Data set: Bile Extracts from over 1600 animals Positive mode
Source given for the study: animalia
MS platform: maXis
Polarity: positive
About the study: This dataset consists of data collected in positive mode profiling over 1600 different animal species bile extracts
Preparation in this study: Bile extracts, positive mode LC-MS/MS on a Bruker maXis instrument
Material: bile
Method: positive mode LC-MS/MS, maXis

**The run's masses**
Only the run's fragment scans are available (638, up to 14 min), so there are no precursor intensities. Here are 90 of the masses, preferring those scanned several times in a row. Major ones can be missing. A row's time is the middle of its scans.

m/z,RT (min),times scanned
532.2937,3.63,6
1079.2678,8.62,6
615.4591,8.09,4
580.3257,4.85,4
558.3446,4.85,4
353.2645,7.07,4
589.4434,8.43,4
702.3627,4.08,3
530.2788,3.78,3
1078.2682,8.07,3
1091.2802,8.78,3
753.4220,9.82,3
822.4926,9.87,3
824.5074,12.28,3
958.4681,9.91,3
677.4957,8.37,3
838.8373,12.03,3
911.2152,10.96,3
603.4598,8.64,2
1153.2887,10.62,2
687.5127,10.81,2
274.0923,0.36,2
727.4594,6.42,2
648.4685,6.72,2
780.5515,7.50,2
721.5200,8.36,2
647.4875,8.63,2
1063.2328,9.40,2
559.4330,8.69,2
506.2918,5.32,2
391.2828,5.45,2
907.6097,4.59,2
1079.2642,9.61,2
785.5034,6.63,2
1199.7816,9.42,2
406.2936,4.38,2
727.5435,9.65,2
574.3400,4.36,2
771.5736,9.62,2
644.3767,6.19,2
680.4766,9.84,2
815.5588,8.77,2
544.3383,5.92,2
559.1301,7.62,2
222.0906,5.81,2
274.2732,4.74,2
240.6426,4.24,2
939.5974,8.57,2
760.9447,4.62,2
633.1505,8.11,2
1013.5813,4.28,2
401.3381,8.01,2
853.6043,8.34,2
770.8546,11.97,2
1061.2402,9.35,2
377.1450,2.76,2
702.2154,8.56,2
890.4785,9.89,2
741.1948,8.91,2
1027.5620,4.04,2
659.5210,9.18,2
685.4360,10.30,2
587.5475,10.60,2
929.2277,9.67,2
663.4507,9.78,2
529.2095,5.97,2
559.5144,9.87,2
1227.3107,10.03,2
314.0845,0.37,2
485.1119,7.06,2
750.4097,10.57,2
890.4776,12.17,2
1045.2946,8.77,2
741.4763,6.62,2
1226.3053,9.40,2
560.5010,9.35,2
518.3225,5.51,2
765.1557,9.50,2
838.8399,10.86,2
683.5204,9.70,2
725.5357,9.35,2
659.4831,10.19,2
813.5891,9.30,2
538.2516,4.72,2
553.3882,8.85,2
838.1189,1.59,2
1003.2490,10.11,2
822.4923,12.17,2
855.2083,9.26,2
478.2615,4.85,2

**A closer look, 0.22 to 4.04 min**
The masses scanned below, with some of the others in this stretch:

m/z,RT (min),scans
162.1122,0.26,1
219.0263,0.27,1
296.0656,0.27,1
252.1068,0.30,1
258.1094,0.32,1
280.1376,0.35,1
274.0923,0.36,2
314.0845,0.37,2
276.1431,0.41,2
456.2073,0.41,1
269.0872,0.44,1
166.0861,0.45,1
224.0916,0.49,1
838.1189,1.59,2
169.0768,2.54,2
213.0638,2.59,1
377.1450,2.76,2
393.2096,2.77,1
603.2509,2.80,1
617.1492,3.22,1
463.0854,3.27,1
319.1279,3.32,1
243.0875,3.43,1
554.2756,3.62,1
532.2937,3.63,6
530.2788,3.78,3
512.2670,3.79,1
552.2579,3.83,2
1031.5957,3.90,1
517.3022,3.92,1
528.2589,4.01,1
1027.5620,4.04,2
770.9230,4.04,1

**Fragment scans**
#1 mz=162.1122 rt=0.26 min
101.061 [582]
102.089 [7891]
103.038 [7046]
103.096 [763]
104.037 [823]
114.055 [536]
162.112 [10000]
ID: Ion formula C7H16NO3+; adduct and structure open. This scan alone may not settle the call.

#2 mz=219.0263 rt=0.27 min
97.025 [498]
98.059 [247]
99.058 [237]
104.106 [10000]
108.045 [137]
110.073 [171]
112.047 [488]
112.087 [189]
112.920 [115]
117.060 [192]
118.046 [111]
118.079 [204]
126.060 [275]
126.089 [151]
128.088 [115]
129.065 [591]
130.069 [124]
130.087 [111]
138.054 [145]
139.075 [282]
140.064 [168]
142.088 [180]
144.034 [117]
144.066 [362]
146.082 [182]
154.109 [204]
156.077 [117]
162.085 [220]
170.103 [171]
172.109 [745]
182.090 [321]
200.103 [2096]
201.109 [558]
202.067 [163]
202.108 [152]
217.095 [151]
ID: Formula: undetermined. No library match.

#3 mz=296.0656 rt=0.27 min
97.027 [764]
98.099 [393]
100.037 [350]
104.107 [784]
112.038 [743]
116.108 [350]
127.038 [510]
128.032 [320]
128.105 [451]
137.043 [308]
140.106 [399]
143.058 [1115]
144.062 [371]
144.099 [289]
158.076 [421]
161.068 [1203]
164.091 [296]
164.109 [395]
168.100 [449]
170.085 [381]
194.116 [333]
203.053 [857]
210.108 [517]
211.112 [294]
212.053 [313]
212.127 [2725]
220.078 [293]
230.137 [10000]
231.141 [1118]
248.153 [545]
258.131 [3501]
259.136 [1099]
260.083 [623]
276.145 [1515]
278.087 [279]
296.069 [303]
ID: Best ion formula, uncertain: C8H20KNO6P+. This scan alone may not settle the call. Much of the strong signal is not assigned to this ion.

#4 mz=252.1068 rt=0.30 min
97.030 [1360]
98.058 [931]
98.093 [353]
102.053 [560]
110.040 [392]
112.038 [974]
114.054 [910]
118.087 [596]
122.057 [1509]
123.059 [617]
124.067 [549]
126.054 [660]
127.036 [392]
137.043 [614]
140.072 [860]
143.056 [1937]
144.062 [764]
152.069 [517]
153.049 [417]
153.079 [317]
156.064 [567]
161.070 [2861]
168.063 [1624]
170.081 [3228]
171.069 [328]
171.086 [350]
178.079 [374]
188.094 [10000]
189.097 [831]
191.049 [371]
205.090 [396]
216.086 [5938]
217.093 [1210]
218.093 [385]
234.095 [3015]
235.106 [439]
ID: Best ion formula, uncertain: C10H14N5O3+. This scan alone may not settle the call. Confidence 0.67.
Fragment ions: m/z 188.094 C9H10N5+ (CH2O2 + H2O lost); m/z 170.081 C8H12NO3+ (C2H2N4 lost); m/z 168.063 C6H8N4O2+•; m/z 161.070 C9H9N2O+ (CH5N3O2 lost); m/z 143.056 C4H7N4O2+ (C6H7NO lost); m/z 126.054 C6H8NO2+ (C4H6N4O lost); m/z 114.054 C5H8NO2+ (C5H6N4O lost)

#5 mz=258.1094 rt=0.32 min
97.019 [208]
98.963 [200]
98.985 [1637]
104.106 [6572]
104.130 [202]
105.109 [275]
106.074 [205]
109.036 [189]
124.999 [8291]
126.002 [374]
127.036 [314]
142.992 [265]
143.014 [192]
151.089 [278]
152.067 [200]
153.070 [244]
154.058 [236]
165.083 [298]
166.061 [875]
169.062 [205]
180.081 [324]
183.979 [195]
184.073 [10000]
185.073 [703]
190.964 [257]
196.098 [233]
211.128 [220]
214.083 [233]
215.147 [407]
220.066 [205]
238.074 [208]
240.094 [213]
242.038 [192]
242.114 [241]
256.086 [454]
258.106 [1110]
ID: Formula C8H20NO6P, ion [M+H]+. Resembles Glycero-3-phosphocholine (C[N+](C)(C)CCOP(=O)([O-])OCC(O)CO) but not peak for peak; possibly an isomer. Class: Lipids and lipid-like molecules > Glycerophospholipids.
Fragment ions: m/z 184.073 C5H15NO4P+ (C3H6O2 lost); m/z 166.061 C5H13NO3P+ (C3H8O3 lost); m/z 124.999 C2H6O4P+ (C6H15NO2 lost); m/z 104.106 C5H14NO+ (C3H7O5P lost); m/z 98.985 H4O4P+ (C8H17NO2 lost)

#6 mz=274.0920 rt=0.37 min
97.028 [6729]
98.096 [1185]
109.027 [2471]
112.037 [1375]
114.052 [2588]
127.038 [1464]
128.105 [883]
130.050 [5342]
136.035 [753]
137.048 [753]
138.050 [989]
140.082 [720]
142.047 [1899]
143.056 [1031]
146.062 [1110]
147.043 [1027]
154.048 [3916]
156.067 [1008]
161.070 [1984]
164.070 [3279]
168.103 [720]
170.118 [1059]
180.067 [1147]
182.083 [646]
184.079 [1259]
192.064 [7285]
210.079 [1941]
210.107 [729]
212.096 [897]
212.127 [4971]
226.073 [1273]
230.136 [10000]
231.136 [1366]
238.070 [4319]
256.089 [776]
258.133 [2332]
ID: Ion formula C11H16NO7+; adduct and structure open. This scan alone may not settle the call.

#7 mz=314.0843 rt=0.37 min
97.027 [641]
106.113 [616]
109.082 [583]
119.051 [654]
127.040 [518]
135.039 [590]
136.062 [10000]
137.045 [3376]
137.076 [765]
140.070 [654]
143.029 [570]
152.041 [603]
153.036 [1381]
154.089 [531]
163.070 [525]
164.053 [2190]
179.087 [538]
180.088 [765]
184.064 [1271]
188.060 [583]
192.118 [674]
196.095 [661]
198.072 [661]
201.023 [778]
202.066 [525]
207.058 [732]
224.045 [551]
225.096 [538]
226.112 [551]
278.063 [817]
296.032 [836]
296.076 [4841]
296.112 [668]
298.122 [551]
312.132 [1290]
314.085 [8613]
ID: Tentatively Toyocamycin, N#Cc1cn(C2OC(CO)C(O)C2O)c2ncnc(N)c12 (C12H13N5O4, [M+Na]+). This scan alone may not settle the call. Confidence 0.53.
Possible structures for C12H13N5O4 [M+Na]+ (probability): 0.53 Toyocamycin, N#Cc1cn(C2OC(CO)C(O)C2O)c2ncnc(N)c12; 0.04 1,N(6)-ethenoadenosine, OCC1OC(n2cnc3c2ncn2ccnc32)C(O)C1O; 0.43 none of these
Fragment ions: m/z 314.085 C12H13N5NaO4+ (precursor); m/z 296.076 C12H11N5NaO3+ (H2O lost); m/z 184.064 C11H8N2O+•; m/z 180.088 C7H10N5O+ (C5H3NaO3 lost); m/z 140.070 C7H10NO2+ (C5H3N4NaO2 lost); m/z 137.045 C5H5N4O+ (C7H8NNaO3 lost); m/z 136.062 C5H6N5+ (C7H7NaO4 lost); m/z 135.039 C3H7N2O4+ (C9H6N3Na lost)

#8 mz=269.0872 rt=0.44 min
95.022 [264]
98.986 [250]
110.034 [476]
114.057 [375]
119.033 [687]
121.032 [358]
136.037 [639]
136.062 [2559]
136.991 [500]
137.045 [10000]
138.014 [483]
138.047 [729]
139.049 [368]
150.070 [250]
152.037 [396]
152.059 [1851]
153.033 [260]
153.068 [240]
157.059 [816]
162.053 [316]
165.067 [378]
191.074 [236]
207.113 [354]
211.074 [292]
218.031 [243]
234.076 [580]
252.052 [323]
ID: Tentatively Inosine, O=c1nc[nH]c2c1ncn2C1OC(CO)C(O)C1O (C10H12N4O5, [M+H]+). Confidence 0.69.
Possible structures for C10H12N4O5 [M+H]+ (probability): 0.69 Inosine, O=c1nc[nH]c2c1ncn2C1OC(CO)C(O)C1O; 0.11 Allopurinol riboside, OCC1OC(n2ncc3c(O)ncnc32)C(O)C1O; 0.20 none of these
Fragment ions: m/z 157.059 C6H9N2O3+ (C4H4N2O2 lost); m/z 136.062 C7H8N2O+•; m/z 119.033 C4H7O4+ (C6H6N4O lost); m/z 110.034 C4H4N3O+ (C6H9NO4 lost)

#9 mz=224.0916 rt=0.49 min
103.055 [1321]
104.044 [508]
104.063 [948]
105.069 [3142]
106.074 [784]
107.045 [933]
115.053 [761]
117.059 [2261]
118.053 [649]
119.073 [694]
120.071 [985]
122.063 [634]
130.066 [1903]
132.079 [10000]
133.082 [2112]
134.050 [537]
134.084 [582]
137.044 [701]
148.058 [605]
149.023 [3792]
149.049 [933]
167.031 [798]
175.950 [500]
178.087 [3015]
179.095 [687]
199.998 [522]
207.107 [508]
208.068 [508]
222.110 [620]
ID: Tentatively 2-(carboxymethylamino)-3-phenylpropanoic acid, O=C(O)CNC(Cc1ccccc1)C(=O)O (C11H13NO4, [M+H]+). Confidence 0.57. Class: Carboxylic acids and derivatives.
Possible structures for C11H13NO4 [M+H]+ (probability): 0.57 2-(carboxymethylamino)-3-phenylpropanoic acid, O=C(O)CNC(Cc1ccccc1)C(=O)O; 0.43 none of these
Fragment ions: m/z 178.087 C10H12NO2+ (CH2O2 lost); m/z 149.023 C8H5O3+ (C3H9NO lost); m/z 132.079 C9H10N+ (C2H4O4 lost); m/z 130.066 C9H8N+ (C2H6O4 lost); m/z 115.053 C9H7+ (C2H7NO4 lost); m/z 105.069 C8H9+ (C3H5NO4 lost); m/z 103.055 C8H7+ (C3H7NO4 lost)

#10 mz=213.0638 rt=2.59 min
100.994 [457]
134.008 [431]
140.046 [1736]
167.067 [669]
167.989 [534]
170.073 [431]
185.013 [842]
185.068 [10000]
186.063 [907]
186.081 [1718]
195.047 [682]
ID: Ion formula C12H9N2O2+; adduct and structure open. This scan alone may not settle the call.

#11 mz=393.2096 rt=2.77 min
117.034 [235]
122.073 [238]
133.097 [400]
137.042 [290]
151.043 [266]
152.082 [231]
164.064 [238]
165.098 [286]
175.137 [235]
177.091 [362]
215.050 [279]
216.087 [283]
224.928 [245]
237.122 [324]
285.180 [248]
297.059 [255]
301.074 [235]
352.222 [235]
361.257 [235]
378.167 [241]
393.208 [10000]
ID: Best ion formula, uncertain: C16H34NaO9+. Another ion of the same compound would help confirm this.

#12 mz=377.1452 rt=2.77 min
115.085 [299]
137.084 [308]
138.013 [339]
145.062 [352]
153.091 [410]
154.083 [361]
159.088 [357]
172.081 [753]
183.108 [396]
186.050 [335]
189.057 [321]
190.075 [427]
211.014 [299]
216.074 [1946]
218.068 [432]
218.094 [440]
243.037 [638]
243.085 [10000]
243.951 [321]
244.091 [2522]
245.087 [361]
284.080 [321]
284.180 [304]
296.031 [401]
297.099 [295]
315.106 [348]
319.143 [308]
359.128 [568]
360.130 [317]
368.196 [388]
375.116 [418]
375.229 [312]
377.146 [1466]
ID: Tentatively Riboflavin, Cc1cc2nc3c(=O)[nH]c(=O)nc-3n(CC(O)C(O)C(O)CO)c2cc1C (C17H20N4O6, [M+H]+). Confidence 0.58. Class: Pteridines and derivatives.
Possible structures for C17H20N4O6 [M+H]+ (probability): 0.58 Riboflavin, Cc1cc2nc3c(=O)[nH]c(=O)nc-3n(CC(O)C(O)C(O)CO)c2cc1C; 0.05 Cc1ccc2c(nc3c(=O)[nH]c(=O)nc-3n2CC(O)C(O)C(O)CO)c1C; 0.04 Cc1cc2nc3c(=O)n(O)c(=O)nc-3n(CC(O)C(O)CCO)c2cc1C (in silico); 0.33 none of these
Fragment ions: m/z 377.146 C17H21N4O6+ (precursor); m/z 243.085 C11H15O6+ (C6H6N4 lost); m/z 243.037 C7H7N4O6+ (C10H14 lost); m/z 216.074 C8H12N2O5+•; m/z 153.091 C9H13O2+

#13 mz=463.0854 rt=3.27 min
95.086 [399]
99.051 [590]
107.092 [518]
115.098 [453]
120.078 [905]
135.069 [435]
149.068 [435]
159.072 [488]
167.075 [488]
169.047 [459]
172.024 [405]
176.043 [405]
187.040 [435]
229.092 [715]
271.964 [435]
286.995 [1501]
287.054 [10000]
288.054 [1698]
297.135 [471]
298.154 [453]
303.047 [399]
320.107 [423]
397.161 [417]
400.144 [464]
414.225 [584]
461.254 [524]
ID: Ranked ion formulas (unconfirmed): C18H24KN4O4S2+, score 0.71. If right, neutral C18H24N4O4S2, [M+K]+. Assuming C18H24KN4O4S2+: assigned product ions: 298.154 C17H20N3O2+, 286.995 C13H12KOS2+, 229.092 C8H13N4O4+, 187.040 C11H7O3+, 176.043 C3H11KN3O3+, 172.024 C7H10NS2+, 169.047 C4H13N2OS2+, 167.075 C6H15O3S+, 115.098 C4H11N4+. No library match.

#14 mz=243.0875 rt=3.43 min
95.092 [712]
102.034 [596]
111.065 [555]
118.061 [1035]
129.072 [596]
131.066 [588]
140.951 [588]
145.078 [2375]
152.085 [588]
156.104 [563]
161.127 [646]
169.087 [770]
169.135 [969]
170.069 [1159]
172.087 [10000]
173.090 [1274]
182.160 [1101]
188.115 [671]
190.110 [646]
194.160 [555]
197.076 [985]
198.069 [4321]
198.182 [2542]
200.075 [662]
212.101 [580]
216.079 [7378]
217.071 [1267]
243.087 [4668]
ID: Tentatively lumichrome, Cc1cc2nc3[nH]c(=O)[nH]c(=O)c3nc2cc1C (C12H10N4O2, [M+H]+). Much of the strong signal is not assigned to this ion.

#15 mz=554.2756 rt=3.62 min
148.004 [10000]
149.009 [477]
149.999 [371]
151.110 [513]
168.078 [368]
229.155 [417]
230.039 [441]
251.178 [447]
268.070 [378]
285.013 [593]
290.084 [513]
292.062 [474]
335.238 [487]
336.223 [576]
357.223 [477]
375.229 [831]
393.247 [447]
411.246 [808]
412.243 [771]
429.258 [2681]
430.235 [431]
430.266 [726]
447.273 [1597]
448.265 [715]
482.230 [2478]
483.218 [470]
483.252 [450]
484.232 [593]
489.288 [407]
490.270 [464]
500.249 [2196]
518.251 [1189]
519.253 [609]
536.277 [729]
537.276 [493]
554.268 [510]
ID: Likely formula C26H45NO8S ([M+Na]+, ion C26H45NNaO8S+). Confidence 0.80. Class: Steroids and steroid derivatives.
Possible structures for C26H45NO8S [M+Na]+ (probability): 0.05 CC(CCC(=O)NCCS(=O)(=O)O)C1CCC2C3C(O)C(O)C4CC(O)CCC4(C)C3CC(O)C12C (in silico); 0.04 CC(CCC(=O)NCCS(=O)(=O)O)C1CCC2C3C(O)CC4C(O)C(O)CCC4(C)C3CC(O)C12C; 0.03 CC(CCC(=O)NCCS(=O)(=O)O)C1C(O)CC2C3C(O)CC4CC(O)CCC4(C)C3CC(O)C21C (in silico); 0.88 none of these
Fragment ions: m/z 489.288 C25H45O7S+ (CNNaO lost); m/z 484.232 C22H39NNaO7S+ (C4H6O lost); m/z 448.265 C23H39NNaO6+ (C3H6O2S lost); m/z 429.258 C24H38NaO5+ (C2H7NO3S lost); m/z 229.155 C14H22NaO+; m/z 151.110 C8H16NaO+

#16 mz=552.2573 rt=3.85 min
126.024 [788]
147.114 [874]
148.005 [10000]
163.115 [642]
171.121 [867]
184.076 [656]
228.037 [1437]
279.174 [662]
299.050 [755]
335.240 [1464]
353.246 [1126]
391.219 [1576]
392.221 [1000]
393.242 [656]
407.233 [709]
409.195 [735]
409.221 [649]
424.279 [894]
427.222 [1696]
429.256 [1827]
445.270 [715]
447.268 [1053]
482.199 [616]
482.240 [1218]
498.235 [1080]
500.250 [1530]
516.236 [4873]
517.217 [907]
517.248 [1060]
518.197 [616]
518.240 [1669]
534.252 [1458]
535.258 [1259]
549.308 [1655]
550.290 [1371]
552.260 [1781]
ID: Best ion formula, uncertain: C26H43NNaO8S+. Confidence 0.87. Class: Steroids and steroid derivatives.
Possible structures for C26H43NO8S [M+Na]+ (probability): 0.06 CC(CCC(=O)NCCS(=O)(=O)O)C1CCC2C3CCC4CC(O)CCC4(C(=O)O)C3CC(O)C12C (in silico); 0.04 CC(CCC(=O)NCCS(=O)(=O)O)C1CCC2C3CCC4CC(O)CCC4(C)C3CC(O)C12C(=O)O (in silico); 0.03 CC(C=CC(=O)NCCS(=O)(=O)O)C1CCC2C3C(O)C(O)C4CC(O)CCC4(C)C3CC(O)C12C; 0.87 none of these
Fragment ions: m/z 552.260 C26H43NNaO8S+ (precursor); m/z 535.258 C26H42NNaO7S+•; m/z 534.252 C26H41NNaO7S+ (H2O lost); m/z 447.268 C24H40NaO6+ (C2H3NO2S lost); m/z 429.256 C22H39NO5S+•; m/z 393.242 C21H38NaO3S+ (C5H5NO5 lost); m/z 335.240 C21H35OS+; m/z 163.115 C8H19OS+; m/z 148.005 C4H6NO3S+

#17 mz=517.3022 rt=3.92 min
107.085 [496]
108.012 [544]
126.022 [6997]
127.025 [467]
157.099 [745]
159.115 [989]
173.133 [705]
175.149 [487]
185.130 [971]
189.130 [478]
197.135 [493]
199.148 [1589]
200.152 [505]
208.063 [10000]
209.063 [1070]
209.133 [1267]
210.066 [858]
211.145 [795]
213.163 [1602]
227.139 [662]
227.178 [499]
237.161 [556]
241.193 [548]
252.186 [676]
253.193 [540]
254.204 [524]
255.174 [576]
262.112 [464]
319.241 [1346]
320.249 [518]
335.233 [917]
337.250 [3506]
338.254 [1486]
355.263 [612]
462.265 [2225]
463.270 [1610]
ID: Likely taurohyocholic acid, CC(CCC(=O)NCCS(=O)(=O)O)C1CCC2C3C(O)C(O)C4CC(O)CCC4(C)C3CCC12C or a close isomer (C26H45NO7S, [M+H]+). What was isolated is the M+1 isotope of that ion. Confidence 0.70.

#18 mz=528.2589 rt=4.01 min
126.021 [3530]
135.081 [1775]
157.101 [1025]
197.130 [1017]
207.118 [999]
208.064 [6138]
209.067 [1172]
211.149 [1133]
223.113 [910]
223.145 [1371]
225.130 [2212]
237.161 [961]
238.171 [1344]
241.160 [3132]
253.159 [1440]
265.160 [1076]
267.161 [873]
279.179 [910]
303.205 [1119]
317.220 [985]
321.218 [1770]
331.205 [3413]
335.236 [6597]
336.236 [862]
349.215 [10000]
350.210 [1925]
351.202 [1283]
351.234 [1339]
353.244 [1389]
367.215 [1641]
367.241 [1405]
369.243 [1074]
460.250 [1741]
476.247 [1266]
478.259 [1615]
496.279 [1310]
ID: Best ion formula, uncertain: C26H42NO8S+. Confidence 0.83. Class: Steroids and steroid derivatives.
Fragment ions: m/z 367.215 C17H35O6S+ (C9H7NO2 lost); m/z 351.202 C16H31O8+ (C10H11NS lost); m/z 350.210 C23H28NO2+; m/z 349.215 C24H29O2+; m/z 335.236 C24H31O+; m/z 331.205 C24H27O+; m/z 267.161 C12H27O4S+; m/z 265.160 C16H25OS+; m/z 253.159 C18H21O+; m/z 241.160 C17H21O+; m/z 238.171 C18H22+•; m/z 225.130 C13H21OS+; m/z 223.113 C16H15O+; m/z 211.149 C16H19+; m/z 208.064 C7H14NO4S+; m/z 207.118 C16H15+; m/z 157.101 C12H13+; m/z 135.081 C9H11O+; m/z 126.021 C2H8NO3S+

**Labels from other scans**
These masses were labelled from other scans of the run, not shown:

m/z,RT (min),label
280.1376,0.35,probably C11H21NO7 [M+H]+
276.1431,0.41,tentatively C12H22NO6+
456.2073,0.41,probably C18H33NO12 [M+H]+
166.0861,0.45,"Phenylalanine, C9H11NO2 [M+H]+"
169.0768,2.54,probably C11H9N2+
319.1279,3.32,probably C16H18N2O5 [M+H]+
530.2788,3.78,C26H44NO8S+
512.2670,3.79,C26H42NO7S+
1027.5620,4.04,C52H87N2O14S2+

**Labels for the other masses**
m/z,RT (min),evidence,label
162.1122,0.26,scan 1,probably C7H16NO3+
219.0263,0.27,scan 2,not assigned
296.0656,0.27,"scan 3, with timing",probably [M+K]+ of the molecule that gives 258.1094 (tentatively Glycero-3-phosphocholine or an isomer)
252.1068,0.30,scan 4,tentatively C10H14N5O3+
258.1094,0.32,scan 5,"tentatively Glycero-3-phosphocholine or an isomer, C8H20NO6P [M+H]+"
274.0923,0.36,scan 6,probably C11H16NO7+
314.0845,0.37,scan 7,"tentatively Toyocamycin, C12H13N5O4 [M+Na]+"
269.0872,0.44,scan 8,"tentatively Inosine, C10H12N4O5 [M+H]+"
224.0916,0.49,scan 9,"tentatively 2-(carboxymethylamino)-3-phenylpropanoic acid, C11H13NO4 [M+H]+"
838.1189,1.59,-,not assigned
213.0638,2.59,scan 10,probably C12H9N2O2+
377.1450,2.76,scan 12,"tentatively Riboflavin, C17H20N4O6 [M+H]+"
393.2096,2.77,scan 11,tentatively C16H34NaO9+
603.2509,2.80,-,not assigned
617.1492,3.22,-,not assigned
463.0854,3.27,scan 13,not assigned
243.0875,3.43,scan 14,"tentatively lumichrome, C12H10N4O2 [M+H]+ (the spectrum may be mixed)"
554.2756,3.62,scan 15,probably C26H45NO8S [M+Na]+
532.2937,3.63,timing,probably [M+H]+ of the molecule that gives 554.2756 (C26H45NO8S)
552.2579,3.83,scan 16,tentatively C26H43NNaO8S+
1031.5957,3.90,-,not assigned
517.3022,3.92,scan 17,perhaps an isotope peak of C26H46NO7S+
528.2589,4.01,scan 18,tentatively C26H42NO8S+
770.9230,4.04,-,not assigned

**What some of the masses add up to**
- At 0.32 min, 2 masses probably come from one molecule, tentatively Glycero-3-phosphocholine or an isomer (C8H20NO6P): 258.1094 [M+H]+ and 296.0656 [M+K]+.
- At 3.62 min, 2 masses probably come from one molecule, C26H45NO8S: 554.2756 [M+Na]+ and 532.2937 [M+H]+.